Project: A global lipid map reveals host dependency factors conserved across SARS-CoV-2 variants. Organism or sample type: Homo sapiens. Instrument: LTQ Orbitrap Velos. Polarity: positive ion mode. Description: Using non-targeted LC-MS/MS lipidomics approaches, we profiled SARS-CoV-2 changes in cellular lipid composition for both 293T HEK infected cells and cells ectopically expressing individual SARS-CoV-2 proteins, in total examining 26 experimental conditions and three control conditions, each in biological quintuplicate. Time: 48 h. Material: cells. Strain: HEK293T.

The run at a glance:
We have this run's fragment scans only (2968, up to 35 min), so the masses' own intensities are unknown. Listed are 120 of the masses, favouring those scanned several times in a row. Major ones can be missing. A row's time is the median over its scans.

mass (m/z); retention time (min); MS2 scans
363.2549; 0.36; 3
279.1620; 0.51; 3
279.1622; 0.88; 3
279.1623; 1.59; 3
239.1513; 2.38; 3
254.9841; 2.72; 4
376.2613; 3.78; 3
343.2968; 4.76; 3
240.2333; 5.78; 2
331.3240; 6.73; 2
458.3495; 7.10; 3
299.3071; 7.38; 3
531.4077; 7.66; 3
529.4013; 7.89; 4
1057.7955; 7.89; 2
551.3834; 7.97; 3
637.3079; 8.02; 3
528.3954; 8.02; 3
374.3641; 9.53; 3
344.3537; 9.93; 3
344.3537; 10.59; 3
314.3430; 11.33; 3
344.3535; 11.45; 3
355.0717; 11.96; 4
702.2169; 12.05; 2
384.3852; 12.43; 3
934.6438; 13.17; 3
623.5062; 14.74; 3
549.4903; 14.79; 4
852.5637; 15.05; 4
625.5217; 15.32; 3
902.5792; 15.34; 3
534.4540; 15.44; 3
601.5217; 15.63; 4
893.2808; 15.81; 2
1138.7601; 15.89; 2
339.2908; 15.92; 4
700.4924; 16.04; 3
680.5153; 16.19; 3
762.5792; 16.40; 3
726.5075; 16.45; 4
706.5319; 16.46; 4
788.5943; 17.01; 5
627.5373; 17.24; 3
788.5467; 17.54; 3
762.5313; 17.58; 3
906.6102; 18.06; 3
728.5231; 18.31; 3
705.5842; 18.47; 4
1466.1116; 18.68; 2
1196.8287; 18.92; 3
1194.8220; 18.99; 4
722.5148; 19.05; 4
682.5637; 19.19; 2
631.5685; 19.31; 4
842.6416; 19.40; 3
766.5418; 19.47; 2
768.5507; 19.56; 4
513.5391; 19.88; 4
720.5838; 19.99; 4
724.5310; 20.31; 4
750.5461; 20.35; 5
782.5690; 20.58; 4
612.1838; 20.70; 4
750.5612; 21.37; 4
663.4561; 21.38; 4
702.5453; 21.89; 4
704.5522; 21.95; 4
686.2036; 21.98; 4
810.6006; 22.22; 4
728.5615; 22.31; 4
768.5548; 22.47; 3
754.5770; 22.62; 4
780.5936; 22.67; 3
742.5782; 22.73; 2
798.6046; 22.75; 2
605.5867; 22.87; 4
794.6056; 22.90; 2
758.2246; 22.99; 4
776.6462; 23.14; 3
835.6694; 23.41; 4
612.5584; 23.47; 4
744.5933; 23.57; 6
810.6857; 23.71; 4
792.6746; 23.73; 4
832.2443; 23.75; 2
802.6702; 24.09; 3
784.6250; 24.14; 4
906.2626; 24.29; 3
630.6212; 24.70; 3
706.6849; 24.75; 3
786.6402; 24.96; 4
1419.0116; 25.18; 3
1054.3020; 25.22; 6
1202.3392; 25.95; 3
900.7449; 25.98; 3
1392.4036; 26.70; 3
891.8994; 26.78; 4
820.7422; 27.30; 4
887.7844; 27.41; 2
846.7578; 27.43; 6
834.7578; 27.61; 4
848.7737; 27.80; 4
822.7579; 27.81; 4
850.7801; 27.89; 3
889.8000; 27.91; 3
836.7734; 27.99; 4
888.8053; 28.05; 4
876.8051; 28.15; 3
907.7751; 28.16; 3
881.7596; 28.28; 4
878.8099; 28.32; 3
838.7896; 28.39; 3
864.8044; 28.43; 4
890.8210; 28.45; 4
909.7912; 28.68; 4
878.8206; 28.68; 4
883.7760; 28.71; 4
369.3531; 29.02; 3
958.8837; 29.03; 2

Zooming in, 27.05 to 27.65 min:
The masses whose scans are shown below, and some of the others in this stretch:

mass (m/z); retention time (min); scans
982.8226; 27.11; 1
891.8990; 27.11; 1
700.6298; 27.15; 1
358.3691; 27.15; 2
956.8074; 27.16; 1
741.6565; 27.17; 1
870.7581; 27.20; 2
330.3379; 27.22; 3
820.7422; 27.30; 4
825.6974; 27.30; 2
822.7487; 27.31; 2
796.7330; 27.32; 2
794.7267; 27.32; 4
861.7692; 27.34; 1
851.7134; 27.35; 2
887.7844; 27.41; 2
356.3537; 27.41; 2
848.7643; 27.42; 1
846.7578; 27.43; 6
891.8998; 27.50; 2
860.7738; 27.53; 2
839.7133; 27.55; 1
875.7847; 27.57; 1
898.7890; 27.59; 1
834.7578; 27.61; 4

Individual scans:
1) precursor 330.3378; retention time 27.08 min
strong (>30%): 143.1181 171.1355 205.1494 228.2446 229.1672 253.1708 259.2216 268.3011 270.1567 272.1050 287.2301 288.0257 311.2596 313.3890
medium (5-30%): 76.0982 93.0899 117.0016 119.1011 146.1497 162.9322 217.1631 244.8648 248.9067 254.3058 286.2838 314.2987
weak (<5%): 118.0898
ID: Tentative composition C20H44NO2+. Much of the strong signal is not assigned to this ion.

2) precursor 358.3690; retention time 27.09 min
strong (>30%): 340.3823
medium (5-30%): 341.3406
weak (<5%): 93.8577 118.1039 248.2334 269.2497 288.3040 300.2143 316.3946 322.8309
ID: Tentative composition C22H48NO2+. A better scan would help confirm this.

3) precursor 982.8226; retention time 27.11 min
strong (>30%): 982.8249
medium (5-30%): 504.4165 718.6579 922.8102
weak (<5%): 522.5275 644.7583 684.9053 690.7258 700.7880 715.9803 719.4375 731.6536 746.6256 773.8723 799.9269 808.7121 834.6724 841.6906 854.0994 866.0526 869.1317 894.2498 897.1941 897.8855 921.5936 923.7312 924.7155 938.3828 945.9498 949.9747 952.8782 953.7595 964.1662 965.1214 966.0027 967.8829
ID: Tentative composition C58H113NO8P+. This ion alone may not settle the call.

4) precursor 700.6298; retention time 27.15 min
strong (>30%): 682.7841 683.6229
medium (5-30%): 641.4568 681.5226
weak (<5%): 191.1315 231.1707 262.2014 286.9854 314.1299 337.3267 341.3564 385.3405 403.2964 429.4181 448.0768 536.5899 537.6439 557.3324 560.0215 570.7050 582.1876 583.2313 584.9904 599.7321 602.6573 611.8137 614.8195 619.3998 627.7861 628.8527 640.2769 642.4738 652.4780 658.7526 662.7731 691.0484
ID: Tentative composition C42H86NO4S+. A better scan would help confirm this.

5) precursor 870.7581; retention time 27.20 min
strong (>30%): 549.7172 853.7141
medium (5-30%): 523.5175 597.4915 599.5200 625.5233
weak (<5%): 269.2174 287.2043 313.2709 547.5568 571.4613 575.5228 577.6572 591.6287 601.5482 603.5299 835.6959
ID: Ion formula C55H100NO6+; adduct and structure open.

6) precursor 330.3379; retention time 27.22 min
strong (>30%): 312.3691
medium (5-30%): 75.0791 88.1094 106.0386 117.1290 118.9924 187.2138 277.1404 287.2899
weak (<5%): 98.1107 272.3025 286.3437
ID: Tentative composition C20H44NO2+. Much of the strong signal is not assigned to this ion.

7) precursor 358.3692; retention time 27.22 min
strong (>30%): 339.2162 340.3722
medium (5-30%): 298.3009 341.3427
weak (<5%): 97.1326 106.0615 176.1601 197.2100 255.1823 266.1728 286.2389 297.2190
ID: Ion formula C22H48NO2+; adduct and structure open.

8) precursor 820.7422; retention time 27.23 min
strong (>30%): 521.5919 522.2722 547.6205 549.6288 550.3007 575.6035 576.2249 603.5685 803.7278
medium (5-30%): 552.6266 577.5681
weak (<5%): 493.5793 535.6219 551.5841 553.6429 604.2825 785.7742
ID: Tentative composition C51H98NO6+. A better scan would help confirm this.

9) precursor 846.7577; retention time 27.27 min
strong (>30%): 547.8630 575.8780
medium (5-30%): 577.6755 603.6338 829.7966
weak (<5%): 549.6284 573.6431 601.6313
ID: Tentative composition C53H100NO6+. Much of the strong signal is not assigned to this ion.

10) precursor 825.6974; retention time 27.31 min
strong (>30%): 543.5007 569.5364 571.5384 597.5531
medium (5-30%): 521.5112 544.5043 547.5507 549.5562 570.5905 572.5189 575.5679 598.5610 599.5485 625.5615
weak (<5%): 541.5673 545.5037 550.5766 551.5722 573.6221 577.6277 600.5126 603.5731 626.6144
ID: Ion formula C51H94NaO6+; adduct and structure open. A better scan would help confirm this.

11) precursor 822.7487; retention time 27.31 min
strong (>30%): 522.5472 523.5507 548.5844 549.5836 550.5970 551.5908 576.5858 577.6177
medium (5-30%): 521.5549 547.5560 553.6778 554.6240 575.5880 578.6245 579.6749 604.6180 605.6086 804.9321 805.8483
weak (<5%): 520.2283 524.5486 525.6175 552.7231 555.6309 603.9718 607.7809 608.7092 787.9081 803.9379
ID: Tentative composition C51H98NO6+. What was isolated is the M+2 isotope of that ion.

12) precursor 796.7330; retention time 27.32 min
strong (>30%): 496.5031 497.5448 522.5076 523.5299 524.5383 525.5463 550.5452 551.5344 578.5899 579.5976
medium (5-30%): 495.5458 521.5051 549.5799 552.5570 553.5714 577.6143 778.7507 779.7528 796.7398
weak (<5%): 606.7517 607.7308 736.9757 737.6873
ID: Tentative composition C49H96NO6+. What was isolated is the M+2 isotope of that ion.

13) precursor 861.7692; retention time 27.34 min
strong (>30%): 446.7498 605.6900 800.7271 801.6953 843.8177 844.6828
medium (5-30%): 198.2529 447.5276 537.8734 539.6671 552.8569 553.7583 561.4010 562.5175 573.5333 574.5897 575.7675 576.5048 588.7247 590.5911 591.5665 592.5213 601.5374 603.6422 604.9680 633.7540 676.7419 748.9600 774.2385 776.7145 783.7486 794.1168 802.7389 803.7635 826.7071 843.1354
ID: Ion formula C53H101N2O6+; adduct and structure open. This ion alone may not settle the call.

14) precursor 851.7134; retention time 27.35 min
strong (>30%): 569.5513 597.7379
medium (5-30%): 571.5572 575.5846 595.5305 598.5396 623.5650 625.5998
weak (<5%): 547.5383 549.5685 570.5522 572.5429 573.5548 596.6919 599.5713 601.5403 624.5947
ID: Ion formula C53H96NaO6+; adduct and structure open. A better scan would help confirm this. Much of the strong signal is not assigned to this ion.

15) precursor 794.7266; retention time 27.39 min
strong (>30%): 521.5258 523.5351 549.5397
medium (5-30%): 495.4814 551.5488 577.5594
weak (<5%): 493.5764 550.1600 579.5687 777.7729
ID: Tentative composition C49H96NO6+. A better scan would help confirm this.

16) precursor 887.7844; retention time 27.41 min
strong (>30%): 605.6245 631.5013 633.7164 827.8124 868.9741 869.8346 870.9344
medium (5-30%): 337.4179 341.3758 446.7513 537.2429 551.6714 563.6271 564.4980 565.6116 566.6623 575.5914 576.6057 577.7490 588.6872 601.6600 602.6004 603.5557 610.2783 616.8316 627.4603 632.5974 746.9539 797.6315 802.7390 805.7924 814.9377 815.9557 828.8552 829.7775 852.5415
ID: Tentative composition C55H103N2O6+. This ion alone may not settle the call.

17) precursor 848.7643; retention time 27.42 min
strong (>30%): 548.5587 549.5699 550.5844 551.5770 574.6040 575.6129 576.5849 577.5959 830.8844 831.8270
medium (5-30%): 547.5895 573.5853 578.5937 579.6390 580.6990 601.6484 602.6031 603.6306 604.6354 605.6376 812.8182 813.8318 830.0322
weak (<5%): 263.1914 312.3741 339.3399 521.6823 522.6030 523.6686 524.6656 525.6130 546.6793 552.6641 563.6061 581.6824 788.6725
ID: Tentative composition C53H100NO6+. What was isolated is the M+2 isotope of that ion.

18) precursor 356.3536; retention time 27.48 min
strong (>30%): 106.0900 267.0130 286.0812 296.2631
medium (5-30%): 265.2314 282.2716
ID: Tentative composition C22H46NO2+. Much of the strong signal is not assigned to this ion.

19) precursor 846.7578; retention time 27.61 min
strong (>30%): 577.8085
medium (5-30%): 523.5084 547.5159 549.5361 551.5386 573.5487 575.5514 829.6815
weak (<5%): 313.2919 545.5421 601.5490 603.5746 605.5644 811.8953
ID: Tentative composition C53H100NO6+. Much of the strong signal is not assigned to this ion.

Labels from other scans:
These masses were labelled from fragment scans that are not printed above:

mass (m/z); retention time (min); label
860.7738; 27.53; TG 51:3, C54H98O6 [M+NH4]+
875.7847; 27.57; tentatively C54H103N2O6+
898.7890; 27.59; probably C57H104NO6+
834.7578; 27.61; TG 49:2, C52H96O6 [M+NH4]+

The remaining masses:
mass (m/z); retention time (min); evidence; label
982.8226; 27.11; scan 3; tentatively C58H113NO8P+
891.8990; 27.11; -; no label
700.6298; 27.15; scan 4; tentatively C42H86NO4S+
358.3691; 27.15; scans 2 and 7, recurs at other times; tentatively C22H48NO2+ (perhaps background, or a peak's tail)
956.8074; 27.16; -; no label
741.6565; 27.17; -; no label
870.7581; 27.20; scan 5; probably C55H100NO6+
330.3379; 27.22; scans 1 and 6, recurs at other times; tentatively C20H44NO2+ (the spectrum may be mixed) (perhaps background, or a peak's tail)
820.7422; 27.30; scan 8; tentatively C51H98NO6+
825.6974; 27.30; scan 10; probably C51H94NaO6+
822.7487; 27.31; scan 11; perhaps an isotope peak of C51H98NO6+
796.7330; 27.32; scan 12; perhaps an isotope peak of C49H96NO6+
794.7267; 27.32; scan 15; tentatively C49H96NO6+
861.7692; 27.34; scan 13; probably C53H101N2O6+
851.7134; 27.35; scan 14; probably C53H96NaO6+ (the spectrum may be mixed)
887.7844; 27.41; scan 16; tentatively C55H103N2O6+
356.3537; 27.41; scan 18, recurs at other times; tentatively C22H46NO2+ (the spectrum may be mixed) (perhaps background, or a peak's tail)
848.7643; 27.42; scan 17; perhaps an isotope peak of C53H100NO6+
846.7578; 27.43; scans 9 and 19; tentatively C53H100NO6+ (the spectrum may be mixed)
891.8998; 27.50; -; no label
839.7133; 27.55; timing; probably [M+Na]+ of the molecule that gives 834.7578 (TG 49:2)

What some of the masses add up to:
- At 27.61 min, 2 masses probably come from one molecule, TG 49:2 (C52H96O6): 834.7578 [M+NH4]+ and 839.7133 [M+Na]+.